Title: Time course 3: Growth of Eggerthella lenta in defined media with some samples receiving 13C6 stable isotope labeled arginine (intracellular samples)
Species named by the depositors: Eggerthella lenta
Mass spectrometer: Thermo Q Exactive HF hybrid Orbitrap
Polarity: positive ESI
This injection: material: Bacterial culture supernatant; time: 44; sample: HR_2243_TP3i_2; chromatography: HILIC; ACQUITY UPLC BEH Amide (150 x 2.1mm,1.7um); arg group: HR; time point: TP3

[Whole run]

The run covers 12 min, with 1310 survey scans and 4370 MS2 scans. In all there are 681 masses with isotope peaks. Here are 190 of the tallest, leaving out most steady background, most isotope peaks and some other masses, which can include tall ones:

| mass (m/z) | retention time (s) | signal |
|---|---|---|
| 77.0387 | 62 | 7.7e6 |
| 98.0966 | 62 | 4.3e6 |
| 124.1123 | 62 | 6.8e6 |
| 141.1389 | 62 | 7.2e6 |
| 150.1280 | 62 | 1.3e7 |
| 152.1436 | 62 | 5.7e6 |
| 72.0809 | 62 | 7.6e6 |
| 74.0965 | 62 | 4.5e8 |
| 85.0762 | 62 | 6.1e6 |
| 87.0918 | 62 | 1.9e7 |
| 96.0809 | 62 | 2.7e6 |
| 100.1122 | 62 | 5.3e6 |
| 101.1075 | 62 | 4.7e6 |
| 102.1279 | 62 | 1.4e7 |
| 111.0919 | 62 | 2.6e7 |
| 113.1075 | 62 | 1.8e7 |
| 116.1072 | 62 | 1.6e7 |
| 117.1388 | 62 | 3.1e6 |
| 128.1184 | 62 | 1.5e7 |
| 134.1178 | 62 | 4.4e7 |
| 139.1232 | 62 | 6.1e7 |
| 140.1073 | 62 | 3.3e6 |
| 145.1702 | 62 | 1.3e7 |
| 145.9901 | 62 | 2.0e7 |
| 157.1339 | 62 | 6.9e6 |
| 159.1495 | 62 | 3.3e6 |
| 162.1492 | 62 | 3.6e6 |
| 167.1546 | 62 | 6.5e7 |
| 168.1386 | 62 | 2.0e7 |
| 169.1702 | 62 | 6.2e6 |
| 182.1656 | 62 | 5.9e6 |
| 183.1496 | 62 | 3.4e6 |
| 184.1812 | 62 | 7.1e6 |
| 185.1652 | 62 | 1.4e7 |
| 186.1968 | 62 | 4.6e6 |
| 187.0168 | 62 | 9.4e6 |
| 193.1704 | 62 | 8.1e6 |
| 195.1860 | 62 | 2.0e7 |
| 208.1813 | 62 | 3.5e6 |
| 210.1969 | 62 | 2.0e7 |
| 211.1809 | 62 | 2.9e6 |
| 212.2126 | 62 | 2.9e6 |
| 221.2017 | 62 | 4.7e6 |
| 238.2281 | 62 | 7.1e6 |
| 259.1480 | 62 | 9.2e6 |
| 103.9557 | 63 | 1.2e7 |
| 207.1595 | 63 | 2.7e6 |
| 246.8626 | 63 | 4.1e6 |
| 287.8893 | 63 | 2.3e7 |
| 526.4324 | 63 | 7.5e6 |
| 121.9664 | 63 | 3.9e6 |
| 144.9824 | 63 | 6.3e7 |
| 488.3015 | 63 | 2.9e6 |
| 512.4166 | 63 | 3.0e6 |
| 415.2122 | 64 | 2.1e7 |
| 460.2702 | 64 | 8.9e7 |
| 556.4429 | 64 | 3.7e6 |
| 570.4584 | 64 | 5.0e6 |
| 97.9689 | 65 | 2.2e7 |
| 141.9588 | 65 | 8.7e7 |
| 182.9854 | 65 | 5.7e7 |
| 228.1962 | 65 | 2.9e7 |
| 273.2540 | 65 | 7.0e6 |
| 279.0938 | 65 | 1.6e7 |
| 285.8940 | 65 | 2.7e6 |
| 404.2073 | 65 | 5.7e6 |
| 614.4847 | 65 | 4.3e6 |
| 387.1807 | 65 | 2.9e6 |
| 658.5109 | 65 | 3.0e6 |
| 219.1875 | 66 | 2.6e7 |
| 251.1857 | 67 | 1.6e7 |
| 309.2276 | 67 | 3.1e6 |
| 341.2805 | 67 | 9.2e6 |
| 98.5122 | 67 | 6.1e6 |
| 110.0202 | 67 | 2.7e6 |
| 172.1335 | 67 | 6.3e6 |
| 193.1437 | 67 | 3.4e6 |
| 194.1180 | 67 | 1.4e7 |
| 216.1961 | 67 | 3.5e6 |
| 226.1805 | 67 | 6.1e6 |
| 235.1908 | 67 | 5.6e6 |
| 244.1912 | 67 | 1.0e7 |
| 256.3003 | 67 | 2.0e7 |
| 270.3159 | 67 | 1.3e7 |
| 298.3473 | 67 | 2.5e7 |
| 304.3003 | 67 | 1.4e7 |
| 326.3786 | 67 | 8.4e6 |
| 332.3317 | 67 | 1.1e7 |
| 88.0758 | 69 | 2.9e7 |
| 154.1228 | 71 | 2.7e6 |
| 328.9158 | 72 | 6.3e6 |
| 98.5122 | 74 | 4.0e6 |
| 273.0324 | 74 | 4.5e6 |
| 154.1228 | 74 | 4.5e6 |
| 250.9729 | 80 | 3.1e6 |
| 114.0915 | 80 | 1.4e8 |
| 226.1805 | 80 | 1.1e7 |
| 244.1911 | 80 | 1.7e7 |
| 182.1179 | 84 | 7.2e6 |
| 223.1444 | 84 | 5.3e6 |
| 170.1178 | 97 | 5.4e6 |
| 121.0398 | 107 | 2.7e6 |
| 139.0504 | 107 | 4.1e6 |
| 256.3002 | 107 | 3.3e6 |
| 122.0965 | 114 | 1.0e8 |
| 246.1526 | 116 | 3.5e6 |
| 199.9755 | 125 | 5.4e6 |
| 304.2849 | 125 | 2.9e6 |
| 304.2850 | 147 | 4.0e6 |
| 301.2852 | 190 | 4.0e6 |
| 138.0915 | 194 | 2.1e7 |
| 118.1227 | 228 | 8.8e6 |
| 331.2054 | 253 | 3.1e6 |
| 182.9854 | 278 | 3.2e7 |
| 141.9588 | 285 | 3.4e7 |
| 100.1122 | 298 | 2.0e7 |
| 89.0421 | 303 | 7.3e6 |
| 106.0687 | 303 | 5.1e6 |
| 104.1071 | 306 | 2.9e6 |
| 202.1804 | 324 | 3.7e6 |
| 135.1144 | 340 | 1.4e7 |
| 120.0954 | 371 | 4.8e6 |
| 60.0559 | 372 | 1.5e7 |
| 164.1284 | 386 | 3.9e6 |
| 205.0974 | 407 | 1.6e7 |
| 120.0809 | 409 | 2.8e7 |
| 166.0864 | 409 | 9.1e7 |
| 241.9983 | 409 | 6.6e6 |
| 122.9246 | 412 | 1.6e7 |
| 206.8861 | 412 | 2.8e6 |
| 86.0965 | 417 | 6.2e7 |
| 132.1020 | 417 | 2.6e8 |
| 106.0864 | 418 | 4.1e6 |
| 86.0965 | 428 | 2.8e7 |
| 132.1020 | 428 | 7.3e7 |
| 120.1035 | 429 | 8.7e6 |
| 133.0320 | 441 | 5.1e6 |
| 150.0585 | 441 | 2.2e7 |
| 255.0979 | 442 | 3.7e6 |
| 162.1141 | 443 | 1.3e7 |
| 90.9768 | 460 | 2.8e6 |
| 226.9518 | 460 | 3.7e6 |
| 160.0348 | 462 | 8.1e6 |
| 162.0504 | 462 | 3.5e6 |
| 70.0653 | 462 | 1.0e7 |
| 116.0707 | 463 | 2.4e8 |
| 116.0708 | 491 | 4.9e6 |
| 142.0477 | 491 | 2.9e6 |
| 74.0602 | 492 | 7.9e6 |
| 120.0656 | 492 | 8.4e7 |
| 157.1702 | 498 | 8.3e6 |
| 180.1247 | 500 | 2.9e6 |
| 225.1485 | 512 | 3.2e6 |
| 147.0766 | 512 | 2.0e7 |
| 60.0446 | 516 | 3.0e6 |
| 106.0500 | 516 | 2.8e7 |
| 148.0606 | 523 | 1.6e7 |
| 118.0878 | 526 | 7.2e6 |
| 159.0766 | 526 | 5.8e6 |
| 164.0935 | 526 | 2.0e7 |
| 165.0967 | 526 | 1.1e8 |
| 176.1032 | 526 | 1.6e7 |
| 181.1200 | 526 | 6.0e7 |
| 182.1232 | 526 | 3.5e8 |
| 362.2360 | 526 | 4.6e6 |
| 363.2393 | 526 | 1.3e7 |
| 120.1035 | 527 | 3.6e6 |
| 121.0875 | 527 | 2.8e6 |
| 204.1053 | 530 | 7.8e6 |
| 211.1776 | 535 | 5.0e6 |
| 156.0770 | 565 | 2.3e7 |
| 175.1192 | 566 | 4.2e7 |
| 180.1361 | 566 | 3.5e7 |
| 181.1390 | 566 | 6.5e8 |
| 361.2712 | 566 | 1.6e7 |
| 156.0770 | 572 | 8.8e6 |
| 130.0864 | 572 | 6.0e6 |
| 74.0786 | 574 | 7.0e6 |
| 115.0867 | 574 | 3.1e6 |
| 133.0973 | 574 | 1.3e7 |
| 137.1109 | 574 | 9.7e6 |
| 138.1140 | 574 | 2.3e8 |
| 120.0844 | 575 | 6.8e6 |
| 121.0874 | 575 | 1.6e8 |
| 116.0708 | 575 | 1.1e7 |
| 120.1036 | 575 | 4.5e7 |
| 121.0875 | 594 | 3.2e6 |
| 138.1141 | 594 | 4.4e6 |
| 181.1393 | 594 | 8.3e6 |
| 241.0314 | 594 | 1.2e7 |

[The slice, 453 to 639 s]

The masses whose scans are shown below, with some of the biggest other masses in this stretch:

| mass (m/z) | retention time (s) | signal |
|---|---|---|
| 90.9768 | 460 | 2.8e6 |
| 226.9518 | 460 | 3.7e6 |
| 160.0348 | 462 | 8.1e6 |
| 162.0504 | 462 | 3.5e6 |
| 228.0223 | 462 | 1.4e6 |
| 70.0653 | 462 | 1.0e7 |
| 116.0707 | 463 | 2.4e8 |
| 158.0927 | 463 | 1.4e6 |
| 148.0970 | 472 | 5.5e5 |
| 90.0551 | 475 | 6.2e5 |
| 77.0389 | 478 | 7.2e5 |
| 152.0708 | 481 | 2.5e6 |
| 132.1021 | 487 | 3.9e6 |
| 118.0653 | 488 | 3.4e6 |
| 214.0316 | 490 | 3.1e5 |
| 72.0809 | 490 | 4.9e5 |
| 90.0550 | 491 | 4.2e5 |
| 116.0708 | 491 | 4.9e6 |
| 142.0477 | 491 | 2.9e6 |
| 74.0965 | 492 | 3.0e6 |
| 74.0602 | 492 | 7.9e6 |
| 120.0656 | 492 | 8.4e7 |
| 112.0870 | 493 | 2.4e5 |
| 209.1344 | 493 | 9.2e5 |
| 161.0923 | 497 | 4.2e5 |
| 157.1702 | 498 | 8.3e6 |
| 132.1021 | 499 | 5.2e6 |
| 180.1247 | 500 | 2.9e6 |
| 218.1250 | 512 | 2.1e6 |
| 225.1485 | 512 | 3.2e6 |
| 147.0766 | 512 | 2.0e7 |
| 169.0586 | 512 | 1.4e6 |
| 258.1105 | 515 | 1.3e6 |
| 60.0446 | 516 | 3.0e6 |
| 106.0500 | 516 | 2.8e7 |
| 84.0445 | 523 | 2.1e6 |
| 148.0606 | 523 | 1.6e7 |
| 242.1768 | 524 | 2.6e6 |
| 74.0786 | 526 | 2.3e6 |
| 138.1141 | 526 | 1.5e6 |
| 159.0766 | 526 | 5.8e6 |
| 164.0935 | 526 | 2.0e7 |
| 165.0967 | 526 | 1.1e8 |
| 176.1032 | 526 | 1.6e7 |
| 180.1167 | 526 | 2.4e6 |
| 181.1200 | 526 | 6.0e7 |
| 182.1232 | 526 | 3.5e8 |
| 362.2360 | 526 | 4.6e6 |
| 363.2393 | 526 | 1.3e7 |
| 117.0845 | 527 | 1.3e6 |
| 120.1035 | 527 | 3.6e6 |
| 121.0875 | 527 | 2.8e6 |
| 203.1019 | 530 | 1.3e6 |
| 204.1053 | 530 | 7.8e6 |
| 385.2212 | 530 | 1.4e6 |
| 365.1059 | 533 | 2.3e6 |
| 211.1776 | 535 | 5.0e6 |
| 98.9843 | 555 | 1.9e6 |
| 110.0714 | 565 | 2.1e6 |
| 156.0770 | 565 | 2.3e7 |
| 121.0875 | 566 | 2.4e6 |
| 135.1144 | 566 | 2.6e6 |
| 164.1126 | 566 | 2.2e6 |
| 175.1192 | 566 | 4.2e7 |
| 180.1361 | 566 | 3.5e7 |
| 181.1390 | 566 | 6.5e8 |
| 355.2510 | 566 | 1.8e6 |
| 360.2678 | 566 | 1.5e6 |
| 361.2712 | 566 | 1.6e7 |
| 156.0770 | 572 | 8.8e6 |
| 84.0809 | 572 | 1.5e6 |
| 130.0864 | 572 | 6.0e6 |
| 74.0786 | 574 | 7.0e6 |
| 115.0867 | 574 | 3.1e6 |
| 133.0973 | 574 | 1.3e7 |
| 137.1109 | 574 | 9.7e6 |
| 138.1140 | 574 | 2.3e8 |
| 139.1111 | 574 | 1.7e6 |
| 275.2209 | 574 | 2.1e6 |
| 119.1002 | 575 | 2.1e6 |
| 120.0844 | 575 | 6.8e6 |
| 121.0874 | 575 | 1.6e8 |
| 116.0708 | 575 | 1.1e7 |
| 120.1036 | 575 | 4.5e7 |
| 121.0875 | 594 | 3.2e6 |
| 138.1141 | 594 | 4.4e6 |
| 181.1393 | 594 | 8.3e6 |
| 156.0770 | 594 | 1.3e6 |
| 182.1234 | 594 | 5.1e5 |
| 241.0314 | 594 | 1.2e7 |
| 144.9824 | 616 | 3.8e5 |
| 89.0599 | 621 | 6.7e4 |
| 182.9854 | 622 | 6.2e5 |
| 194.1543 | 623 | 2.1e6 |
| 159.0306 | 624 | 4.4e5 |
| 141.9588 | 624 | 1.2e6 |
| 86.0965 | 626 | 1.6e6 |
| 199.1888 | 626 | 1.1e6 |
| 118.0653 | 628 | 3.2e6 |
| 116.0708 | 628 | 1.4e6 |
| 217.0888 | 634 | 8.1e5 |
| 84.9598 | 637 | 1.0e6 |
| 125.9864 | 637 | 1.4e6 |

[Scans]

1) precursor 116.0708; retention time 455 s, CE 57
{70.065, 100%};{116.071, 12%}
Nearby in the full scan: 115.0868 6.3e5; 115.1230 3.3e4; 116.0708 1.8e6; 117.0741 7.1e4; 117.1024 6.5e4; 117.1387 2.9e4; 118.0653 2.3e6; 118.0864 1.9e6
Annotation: [M+H]+ of C5H9NO2: Proline, O=C(O)C1CCCN1. Confidence 0.92.
Possible structures for C5H9NO2 [M+H]+ (probability): 92% Proline, O=C(O)C1CCCN1 | 8% something else
Fragment ions: 70.065: C4H8N+ pyrrolinium (proline/pyrrolidine immonium) | 116.071: precursor

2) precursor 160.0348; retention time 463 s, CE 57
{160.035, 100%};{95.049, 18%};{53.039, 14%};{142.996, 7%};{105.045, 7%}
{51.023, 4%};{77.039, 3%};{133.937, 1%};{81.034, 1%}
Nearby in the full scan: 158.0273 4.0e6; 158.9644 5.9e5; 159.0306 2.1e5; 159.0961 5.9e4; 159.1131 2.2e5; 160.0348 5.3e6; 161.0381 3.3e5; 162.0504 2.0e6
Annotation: Appears at about the same time as scan 1, and together they fit one molecule, C5H9NO2, as [M+H]+ there and [M+2Na-H]+ here. From this scan alone: No annotation.

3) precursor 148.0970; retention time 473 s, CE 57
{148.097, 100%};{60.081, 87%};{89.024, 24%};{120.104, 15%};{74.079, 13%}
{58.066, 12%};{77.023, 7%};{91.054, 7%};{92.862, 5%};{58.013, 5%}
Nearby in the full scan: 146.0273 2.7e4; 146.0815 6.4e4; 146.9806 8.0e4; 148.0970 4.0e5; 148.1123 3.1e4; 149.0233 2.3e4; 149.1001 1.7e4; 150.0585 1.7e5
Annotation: Composition C6H14NO3+; not identified further. Confidence 1.00.
Fragment ions: 58.066: C3H8N+ | 60.081: C3H10N+ | 77.023: C2H5O3+ | 89.024: C3H5O3+ | 148.097: precursor

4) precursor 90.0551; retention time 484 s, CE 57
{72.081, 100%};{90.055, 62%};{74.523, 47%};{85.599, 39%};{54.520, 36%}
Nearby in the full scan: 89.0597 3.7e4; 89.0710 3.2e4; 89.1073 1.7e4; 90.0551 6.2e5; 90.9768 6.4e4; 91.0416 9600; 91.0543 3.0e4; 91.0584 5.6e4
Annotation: Composition C3H8NO2+; not identified further. A better scan would help confirm this. Much of the strong signal is not assigned to this ion.

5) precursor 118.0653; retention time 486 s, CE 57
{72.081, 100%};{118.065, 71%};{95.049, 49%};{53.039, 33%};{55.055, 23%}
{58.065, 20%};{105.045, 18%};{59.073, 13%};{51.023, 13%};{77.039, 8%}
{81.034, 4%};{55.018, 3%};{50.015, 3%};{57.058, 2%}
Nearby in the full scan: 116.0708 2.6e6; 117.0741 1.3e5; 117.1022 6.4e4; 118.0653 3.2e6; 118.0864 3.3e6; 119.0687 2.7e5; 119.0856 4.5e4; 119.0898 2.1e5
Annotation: Composition C8H8N+; not identified further. The spectrum may be mixed.

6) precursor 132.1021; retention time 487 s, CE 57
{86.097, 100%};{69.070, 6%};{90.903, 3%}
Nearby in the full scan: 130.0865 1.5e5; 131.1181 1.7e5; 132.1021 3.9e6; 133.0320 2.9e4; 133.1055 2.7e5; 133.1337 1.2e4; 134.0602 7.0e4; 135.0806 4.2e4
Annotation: Likely formula C6H13NO2 ([M+H]+, ion C6H14NO2+). Confidence 0.81.
Possible structures for C6H13NO2 [M+H]+ (probability): 32% Leucine, CC(C)CC(N)C(=O)O | 8% Isoleucine, CCC(C)C(N)C(=O)O | 60% something else
Fragment ions: 69.070: C5H9+ | 86.097: C5H12N+

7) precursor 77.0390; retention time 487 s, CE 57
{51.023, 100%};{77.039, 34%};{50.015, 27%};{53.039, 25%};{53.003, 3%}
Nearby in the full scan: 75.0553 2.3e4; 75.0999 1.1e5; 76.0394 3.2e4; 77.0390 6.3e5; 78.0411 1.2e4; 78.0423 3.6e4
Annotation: Composition C6H5+; not identified further. May be an in-source fragment. Confidence 0.91.
Fragment ions: 50.015: C4H2+• | 51.023: C4H3+ | 77.039: precursor

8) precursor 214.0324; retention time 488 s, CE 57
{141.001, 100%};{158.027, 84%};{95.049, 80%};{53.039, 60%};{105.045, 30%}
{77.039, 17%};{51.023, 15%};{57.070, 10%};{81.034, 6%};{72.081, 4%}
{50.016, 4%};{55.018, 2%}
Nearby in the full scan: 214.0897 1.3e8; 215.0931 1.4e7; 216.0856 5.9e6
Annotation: No confident match or formula. The spectrum may be mixed.

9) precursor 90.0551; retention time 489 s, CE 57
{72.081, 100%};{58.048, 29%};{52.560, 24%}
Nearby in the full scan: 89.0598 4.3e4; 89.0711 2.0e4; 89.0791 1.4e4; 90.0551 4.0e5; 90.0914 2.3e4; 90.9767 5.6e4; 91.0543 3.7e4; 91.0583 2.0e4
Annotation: Composition C3H8NO2+; not identified further. A better scan would help confirm this. Much of the strong signal is not assigned to this ion.

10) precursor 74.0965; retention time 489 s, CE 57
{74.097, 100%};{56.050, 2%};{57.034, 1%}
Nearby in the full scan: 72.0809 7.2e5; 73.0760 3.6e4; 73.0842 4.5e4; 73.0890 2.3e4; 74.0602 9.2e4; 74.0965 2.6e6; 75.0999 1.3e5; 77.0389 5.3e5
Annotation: Composition C4H12N+; not identified further.

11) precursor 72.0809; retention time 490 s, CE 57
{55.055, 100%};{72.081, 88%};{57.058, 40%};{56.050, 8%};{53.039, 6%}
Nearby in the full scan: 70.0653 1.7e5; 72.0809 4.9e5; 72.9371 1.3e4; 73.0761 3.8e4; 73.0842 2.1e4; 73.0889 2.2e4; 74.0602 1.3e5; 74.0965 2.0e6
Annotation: Likely formula C4H9N ([M+H]+, ion C4H10N+). Confidence 0.92.
Possible structures (probability): 42% Pyrrolidine, C1CCNC1 as [M+H]+ | 5% 1-amino-2-methylpropan-2-ol, CC(C)(O)CN as [M+H-H2O]+ | 53% something else
Fragment ions: 55.055: C4H7+ | 56.050: C3H6N+ | 72.081: precursor

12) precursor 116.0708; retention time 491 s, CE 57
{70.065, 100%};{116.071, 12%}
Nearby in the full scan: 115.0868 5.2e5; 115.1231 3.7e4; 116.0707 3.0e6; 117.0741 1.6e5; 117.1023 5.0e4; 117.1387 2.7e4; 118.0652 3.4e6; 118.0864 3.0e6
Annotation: Likely formula C5H9NO2 ([M+H]+, ion C5H10NO2+). Confidence 0.71. Likely class: Carboxylic acids and derivatives. A better scan would help confirm this.
Possible structures for C5H9NO2 [M+H]+ (probability): 31% Proline, O=C(O)C1CCCN1 | 3% 2-amino-3-methylbut-3-enoic acid, C=C(C)C(N)C(=O)O | 66% something else
Fragment ions: 70.065: C4H8N+ | 116.071: precursor

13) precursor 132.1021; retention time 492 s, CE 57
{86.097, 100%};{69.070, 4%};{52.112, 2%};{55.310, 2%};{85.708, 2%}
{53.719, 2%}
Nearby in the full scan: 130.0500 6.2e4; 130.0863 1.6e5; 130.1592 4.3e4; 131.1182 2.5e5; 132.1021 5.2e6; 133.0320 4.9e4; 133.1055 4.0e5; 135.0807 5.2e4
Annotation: Tentatively Isoleucine, CCC(C)C(N)C(=O)O or a related isomer (C6H13NO2, [M+H]+). Confidence 0.53. Likely class: Carboxylic acids and derivatives.
Fragment ions: 69.070: C5H9+ | 86.097: C5H12N+

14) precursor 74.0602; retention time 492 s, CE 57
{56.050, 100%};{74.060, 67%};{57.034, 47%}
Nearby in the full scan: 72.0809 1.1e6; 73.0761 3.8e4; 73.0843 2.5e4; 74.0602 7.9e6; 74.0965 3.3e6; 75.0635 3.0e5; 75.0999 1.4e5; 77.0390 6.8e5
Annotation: Likely formula C3H7NO ([M+H]+, ion C3H8NO+). Confidence 0.89.
Possible structures for C3H7NO [M+H]+ (probability): 19% Aminoacetone, CC(=O)CN | 9% Propanamide, CCC(N)=O | 3% 2-aminoprop-2-en-1-ol, C=C(N)CO | 69% something else
Fragment ions: 56.050: C3H6N+ | 57.034: C3H5O+ | 74.060: precursor

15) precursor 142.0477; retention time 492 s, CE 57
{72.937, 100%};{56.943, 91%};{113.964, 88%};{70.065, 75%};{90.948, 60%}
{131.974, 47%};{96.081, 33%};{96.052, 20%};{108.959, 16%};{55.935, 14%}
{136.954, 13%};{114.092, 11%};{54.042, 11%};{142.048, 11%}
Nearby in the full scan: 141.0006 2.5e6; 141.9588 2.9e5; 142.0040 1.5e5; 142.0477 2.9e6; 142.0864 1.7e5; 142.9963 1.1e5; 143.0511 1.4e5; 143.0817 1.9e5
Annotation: Tentative composition C4H9NNaO3+. Much of the strong signal is not assigned to this ion.

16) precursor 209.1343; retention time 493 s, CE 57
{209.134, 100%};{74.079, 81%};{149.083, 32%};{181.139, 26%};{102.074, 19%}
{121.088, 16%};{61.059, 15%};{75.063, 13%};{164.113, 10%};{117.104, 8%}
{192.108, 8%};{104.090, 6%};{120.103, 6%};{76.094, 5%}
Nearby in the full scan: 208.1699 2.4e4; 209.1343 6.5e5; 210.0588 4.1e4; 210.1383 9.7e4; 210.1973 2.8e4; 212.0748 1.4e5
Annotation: Neutral losses: CO to 181.139, CH3NO to 164.113.

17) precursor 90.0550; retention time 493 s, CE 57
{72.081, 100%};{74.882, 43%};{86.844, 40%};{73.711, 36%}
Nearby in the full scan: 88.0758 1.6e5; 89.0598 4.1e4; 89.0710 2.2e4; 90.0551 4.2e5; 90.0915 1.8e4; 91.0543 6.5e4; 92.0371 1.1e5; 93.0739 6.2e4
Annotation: Composition C3H8NO2+; not identified further. A better scan would help confirm this. Much of the strong signal is not assigned to this ion.

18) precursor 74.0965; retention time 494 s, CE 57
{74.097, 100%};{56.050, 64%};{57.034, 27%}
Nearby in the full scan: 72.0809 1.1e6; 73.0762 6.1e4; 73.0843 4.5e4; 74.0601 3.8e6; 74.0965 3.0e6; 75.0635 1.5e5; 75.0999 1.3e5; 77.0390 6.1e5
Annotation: Composition C4H12N+; not identified further. The spectrum may be mixed.

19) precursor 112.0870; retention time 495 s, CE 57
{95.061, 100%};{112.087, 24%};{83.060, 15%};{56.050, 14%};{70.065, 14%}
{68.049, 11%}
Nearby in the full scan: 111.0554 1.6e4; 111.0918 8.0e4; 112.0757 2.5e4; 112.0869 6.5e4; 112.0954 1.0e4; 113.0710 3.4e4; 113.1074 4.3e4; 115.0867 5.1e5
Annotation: [M+H]+ of C5H9N3; best candidate, uncertain: Histamine, NCCc1c[nH]cn1. Confidence 0.53.
Possible structures for C5H9N3 [M+H]+ (probability): 53% Histamine, NCCc1c[nH]cn1 | 47% something else
Fragment ions: 56.050: C3H6N+ | 68.049: C4H6N+ | 70.065: C4H8N+ | 83.060: C4H7N2+ | 95.061: C5H7N2+ | 112.087: precursor

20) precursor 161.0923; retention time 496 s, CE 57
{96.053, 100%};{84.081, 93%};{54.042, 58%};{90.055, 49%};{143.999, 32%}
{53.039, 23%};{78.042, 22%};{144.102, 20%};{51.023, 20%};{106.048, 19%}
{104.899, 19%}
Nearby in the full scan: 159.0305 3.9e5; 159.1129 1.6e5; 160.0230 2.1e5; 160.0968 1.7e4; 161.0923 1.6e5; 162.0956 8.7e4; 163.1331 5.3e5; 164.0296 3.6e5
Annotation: Low-mass fragments fit 90.055 C3H8NO2+, 84.081 C5H10N+, 53.039 C4H5+, 51.023 C4H3+. Possible markers: 84.081 (lysine or pipecolate immonium).

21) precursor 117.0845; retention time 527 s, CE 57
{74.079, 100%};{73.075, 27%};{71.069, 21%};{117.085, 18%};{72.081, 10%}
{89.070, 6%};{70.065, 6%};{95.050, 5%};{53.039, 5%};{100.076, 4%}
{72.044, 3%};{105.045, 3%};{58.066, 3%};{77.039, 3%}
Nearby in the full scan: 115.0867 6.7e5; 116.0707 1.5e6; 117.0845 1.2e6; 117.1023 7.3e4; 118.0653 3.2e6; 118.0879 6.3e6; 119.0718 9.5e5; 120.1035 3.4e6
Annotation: Neutral losses: HNCO to 74.079.

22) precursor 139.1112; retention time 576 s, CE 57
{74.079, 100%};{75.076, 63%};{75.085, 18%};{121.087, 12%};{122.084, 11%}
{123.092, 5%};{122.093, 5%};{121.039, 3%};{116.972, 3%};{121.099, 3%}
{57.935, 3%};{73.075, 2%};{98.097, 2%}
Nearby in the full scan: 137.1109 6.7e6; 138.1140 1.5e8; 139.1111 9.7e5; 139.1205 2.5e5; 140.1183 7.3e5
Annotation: Neutral losses: NH3 to 122.084. Low-mass fragments fit 123.092 C7H11N2+.

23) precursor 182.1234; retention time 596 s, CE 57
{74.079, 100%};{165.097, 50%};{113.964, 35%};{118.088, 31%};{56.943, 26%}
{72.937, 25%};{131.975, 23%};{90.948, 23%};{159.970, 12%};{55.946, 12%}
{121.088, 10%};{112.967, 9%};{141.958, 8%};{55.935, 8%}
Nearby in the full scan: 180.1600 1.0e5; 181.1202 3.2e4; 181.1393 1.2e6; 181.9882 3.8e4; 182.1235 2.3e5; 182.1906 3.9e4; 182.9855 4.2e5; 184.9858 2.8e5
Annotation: Neutral losses: NH3 to 165.097.

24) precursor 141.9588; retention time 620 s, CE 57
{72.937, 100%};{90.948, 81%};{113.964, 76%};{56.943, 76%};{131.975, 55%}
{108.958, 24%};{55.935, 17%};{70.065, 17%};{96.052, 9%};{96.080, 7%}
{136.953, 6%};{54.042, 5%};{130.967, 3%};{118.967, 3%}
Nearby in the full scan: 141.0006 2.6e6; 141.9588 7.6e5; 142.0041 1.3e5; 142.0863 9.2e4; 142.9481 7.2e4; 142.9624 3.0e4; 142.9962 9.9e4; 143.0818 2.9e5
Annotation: Reads as inorganic or metal-containing ion. Confidence 0.80.

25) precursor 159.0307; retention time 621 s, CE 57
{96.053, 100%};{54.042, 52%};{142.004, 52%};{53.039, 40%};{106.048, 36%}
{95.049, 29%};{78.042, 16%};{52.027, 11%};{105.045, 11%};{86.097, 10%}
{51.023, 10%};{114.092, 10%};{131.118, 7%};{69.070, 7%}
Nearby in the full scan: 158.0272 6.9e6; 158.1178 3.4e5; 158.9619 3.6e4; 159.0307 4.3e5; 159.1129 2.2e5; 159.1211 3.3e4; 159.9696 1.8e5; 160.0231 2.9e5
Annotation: Composition C6H8NO2S+; not identified further. The selected precursor is its M+1 isotope peak.

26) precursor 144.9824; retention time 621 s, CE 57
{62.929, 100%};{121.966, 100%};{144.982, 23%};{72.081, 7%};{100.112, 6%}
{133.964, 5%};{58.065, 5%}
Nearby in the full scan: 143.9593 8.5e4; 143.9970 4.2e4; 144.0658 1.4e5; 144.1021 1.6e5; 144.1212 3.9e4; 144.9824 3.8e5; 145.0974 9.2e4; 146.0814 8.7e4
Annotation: Reads as inorganic or metal-containing ion. Confidence 0.80.

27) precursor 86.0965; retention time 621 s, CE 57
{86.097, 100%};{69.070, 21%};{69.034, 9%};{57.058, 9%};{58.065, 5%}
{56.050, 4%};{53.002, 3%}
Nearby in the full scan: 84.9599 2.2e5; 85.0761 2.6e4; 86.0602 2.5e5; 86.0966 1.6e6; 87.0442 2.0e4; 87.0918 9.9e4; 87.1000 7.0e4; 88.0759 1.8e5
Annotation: Likely formula C5H11N ([M+H]+, ion C5H12N+). Confidence 0.80.
Possible structures for C5H11N [M+H]+ (probability): 7% pentan-2-imine, CCCC(C)=N | 7% Piperidine, C1CCNCC1 | 86% something else
Fragment ions: 56.050: C3H6N+ | 58.065: C3H8N+ | 69.070: C5H9+ | 86.097: precursor

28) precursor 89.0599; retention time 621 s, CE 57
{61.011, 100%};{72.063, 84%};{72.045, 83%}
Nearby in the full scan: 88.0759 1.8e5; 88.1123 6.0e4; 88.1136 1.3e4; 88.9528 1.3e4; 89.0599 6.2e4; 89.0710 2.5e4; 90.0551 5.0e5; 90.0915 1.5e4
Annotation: Composition C4H9O2+; not identified further. A better scan would help confirm this. Much of the strong signal is not assigned to this ion.

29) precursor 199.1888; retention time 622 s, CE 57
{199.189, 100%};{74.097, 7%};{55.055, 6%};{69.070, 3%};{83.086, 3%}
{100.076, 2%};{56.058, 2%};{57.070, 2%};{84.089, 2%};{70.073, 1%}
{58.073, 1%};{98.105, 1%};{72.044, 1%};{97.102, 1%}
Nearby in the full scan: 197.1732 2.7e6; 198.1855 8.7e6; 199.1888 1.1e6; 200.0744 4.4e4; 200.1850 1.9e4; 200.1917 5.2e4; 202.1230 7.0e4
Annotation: Low-mass fragments fit 74.097 C4H12N+.

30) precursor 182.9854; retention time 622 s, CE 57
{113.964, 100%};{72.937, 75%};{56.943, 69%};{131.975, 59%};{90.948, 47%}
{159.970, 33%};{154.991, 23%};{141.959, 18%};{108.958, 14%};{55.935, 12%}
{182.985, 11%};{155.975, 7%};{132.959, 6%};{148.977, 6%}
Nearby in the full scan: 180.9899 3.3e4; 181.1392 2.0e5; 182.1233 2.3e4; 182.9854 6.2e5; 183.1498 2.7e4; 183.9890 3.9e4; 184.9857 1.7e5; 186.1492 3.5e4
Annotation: Reads as inorganic or metal-containing ion. Confidence 0.80.

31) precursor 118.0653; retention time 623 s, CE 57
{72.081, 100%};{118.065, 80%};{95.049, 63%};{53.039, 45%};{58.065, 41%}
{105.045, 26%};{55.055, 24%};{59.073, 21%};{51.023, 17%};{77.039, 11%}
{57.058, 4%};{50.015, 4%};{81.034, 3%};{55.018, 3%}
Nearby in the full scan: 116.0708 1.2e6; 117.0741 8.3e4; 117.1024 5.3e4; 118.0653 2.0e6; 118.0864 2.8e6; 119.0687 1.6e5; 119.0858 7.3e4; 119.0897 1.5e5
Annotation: Composition C8H8N+; not identified further. The spectrum may be mixed.

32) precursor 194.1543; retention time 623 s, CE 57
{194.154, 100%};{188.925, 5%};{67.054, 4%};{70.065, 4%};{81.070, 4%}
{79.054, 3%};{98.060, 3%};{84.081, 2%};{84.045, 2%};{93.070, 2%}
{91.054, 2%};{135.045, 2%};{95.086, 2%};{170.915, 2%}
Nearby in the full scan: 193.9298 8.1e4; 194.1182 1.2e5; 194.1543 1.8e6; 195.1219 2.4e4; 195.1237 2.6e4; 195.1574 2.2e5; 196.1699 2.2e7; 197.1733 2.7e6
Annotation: Composition C12H20NO+; not identified further. Confidence 0.99.
Fragment ions: 67.054: C5H7+ | 70.065: C4H8N+ | 79.054: C6H7+ | 81.070: C6H9+ | 84.045: C4H6NO+ | 84.081: C5H10N+ | 91.054: C7H7+ | 93.070: C7H9+ | 95.086: C7H11+ | 98.060: C5H8NO+ | 194.154: precursor

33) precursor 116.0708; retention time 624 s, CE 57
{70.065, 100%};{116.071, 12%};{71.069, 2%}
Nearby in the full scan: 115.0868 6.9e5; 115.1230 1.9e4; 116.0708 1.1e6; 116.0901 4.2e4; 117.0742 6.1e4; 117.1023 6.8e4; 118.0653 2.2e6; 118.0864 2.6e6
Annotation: Likely formula C5H9NO2 ([M+H]+, ion C5H10NO2+). Confidence 0.72. Likely class: Carboxylic acids and derivatives.
Possible structures for C5H9NO2 [M+H]+ (probability): 32% Proline, O=C(O)C1CCCN1 | 68% something else
Fragment ions: 70.065: C4H8N+ | 116.071: precursor

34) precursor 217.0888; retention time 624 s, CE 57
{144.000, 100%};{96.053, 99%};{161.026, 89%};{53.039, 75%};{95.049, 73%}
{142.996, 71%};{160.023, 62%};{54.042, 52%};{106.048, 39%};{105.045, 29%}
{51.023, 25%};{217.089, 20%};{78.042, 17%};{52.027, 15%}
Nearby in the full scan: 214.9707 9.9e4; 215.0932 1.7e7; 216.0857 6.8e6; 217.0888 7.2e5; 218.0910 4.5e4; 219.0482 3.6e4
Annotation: Likely magnesium adduct ion: MgC4H16N3O4Na+. Confidence 0.55.

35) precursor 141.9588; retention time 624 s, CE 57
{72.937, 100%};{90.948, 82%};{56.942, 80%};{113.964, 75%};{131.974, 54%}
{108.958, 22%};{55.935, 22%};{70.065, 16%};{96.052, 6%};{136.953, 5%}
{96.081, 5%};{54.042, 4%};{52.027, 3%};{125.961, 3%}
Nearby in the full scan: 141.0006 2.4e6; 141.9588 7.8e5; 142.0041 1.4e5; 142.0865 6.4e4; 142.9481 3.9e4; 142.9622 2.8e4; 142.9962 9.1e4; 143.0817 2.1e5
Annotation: Reads as inorganic or metal-containing ion. Confidence 0.80.

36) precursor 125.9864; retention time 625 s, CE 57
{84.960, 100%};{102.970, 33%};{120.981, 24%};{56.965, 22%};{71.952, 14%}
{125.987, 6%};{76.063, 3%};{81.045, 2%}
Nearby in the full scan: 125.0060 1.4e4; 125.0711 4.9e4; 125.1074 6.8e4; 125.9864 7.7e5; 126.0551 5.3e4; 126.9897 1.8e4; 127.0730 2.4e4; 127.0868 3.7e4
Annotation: Likely calcium adduct ion: CaC3H4NO2+. Confidence 0.65.

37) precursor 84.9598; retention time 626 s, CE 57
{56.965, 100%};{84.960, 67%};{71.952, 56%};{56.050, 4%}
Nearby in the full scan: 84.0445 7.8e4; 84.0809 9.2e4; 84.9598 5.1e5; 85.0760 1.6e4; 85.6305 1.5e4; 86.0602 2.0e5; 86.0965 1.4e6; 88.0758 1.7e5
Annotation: Reads as inorganic or metal-containing ion. Confidence 0.80.

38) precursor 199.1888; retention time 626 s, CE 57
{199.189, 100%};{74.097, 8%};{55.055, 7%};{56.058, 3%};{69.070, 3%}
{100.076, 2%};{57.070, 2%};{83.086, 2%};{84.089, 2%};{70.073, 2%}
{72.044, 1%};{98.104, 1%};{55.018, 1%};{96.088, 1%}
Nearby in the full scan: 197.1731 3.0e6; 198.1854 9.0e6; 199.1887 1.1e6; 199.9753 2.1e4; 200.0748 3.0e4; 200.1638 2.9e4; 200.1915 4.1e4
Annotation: Low-mass fragments fit 74.097 C4H12N+.

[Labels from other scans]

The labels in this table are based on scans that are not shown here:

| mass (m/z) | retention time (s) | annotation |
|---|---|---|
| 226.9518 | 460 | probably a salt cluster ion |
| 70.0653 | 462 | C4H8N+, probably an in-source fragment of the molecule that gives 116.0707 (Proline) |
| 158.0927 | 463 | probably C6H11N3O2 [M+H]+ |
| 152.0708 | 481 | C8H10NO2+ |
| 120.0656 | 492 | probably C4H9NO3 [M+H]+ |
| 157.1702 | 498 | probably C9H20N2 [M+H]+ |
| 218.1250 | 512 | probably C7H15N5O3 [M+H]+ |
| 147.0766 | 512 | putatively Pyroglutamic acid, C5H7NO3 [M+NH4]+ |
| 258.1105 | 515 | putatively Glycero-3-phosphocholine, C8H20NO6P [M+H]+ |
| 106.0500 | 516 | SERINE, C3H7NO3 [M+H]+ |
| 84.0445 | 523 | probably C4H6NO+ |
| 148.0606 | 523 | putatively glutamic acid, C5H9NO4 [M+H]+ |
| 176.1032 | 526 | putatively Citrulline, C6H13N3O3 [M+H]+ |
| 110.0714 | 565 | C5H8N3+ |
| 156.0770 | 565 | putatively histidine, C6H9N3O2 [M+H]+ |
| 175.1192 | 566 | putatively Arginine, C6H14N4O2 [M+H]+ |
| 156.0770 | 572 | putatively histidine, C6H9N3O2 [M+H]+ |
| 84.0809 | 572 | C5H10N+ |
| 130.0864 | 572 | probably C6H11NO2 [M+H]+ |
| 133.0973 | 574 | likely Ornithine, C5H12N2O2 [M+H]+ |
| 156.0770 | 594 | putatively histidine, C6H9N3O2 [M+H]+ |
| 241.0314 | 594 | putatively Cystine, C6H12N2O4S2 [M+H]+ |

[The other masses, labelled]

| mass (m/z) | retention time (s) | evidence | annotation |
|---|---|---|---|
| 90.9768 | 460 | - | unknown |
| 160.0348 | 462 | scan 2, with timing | probably [M+2Na-H]+ of the molecule that gives 116.0707 (Proline) |
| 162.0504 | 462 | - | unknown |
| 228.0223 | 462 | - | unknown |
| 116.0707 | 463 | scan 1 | Proline, C5H9NO2 [M+H]+ |
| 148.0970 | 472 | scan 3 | C6H14NO3+ |
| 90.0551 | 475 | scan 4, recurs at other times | probably C3H8NO2+ (the spectrum may be mixed) (perhaps background, or a peak's tail) |
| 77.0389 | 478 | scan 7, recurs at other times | C6H5+ (perhaps background, or a peak's tail) |
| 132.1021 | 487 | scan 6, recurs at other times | probably C6H13NO2 [M+H]+ (perhaps background, or a peak's tail) |
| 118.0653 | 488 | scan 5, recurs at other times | probably C8H8N+ (the spectrum may be mixed) (perhaps background, or a peak's tail) |
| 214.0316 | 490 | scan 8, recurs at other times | unknown (perhaps background, or a peak's tail) |
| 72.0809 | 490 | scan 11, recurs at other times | probably C4H9N [M+H]+ (perhaps background, or a peak's tail) |
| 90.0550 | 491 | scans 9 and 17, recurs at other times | probably C3H8NO2+ (the spectrum may be mixed) (perhaps background, or a peak's tail) |
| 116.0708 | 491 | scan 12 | probably C5H9NO2 [M+H]+ |
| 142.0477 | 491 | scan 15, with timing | probably [M+Na]+ of the molecule that gives 120.0656 (C4H9NO3) |
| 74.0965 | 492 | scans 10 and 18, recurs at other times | probably C4H12N+ (perhaps background, or a peak's tail) |
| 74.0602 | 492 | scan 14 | probably C3H7NO [M+H]+ |
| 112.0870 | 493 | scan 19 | tentatively Histamine, C5H9N3 [M+H]+ |
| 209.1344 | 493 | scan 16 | unknown |
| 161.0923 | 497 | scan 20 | unknown |
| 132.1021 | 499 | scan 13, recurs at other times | tentatively Isoleucine or an isomer, C6H13NO2 [M+H]+ (perhaps background, or a peak's tail) |
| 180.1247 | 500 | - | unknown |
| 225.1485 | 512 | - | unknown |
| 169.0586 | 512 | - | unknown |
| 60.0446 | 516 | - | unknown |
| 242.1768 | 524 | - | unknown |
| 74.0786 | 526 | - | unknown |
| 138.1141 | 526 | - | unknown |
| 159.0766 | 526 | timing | probably [M+H-NH3]+ of the molecule that gives 176.1032 (putatively Citrulline) |
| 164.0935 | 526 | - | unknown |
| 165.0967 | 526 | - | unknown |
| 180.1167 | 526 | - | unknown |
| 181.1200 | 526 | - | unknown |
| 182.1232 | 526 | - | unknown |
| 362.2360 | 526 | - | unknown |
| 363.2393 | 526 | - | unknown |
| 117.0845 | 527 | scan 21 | unknown |
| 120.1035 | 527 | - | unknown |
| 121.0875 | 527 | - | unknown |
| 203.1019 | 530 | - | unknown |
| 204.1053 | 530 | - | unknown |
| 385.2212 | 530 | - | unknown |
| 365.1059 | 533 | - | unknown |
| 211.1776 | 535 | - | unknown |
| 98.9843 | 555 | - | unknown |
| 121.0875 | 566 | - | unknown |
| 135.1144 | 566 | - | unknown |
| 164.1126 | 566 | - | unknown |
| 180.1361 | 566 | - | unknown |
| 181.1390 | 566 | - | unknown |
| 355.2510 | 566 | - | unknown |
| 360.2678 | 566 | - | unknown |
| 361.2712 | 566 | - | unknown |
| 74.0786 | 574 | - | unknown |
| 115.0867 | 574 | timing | probably [M+H-H2O]+ of the molecule that gives 133.0973 (likely Ornithine) |
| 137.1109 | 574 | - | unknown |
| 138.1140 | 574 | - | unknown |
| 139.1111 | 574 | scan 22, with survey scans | probably an isotope peak of 138.1140 |
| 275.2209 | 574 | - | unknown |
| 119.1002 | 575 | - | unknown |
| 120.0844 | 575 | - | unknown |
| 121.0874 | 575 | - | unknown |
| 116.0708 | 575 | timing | probably [M+H-NH3]+ of the molecule that gives 133.0973 (likely Ornithine) |
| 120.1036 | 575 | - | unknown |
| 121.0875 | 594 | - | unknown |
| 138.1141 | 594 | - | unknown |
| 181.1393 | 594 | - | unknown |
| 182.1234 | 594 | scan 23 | unknown |
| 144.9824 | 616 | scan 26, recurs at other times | probably an inorganic or metal-containing ion (perhaps background, or a peak's tail) |
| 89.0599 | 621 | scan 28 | probably C4H9O2+ (the spectrum may be mixed) |
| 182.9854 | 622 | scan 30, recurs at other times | probably an inorganic or metal-containing ion (perhaps background, or a peak's tail) |
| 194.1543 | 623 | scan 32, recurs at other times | C12H20NO+ (perhaps background, or a peak's tail) |
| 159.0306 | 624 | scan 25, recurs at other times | perhaps an isotope peak of C6H8NO2S+ (perhaps background, or a peak's tail) |
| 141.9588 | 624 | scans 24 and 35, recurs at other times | probably an inorganic or metal-containing ion (perhaps background, or a peak's tail) |
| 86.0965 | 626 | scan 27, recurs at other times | probably C5H11N [M+H]+ (perhaps background, or a peak's tail) |
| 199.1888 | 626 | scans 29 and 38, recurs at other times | unknown (perhaps background, or a peak's tail) |
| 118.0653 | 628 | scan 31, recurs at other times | probably C8H8N+ (the spectrum may be mixed) (perhaps background, or a peak's tail) |
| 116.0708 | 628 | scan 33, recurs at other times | probably C5H9NO2 [M+H]+ (perhaps background, or a peak's tail) |
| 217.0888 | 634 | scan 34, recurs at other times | probably a magnesium adduct ion (perhaps background, or a peak's tail) |
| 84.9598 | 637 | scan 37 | probably an inorganic or metal-containing ion |
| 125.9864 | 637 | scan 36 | probably a calcium adduct ion |

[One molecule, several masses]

- At 463 s, 3 masses probably come from one molecule, Proline (C5H9NO2): 116.0707 [M+H]+, 160.0348 [M+2Na-H]+ and 70.0653 fragment.
- At 492 s, 2 masses probably come from one molecule, C4H9NO3: 120.0656 [M+H]+ and 142.0477 [M+Na]+.
- At 526 s, 2 masses probably come from one molecule, putatively Citrulline (C6H13N3O3): 176.1032 [M+H]+ and 159.0766 [M+H-NH3]+.
- At 574 s, 3 masses probably come from one molecule, likely Ornithine (C5H12N2O2): 133.0973 [M+H]+, 115.0867 [M+H-H2O]+ and 116.0708 [M+H-NH3]+.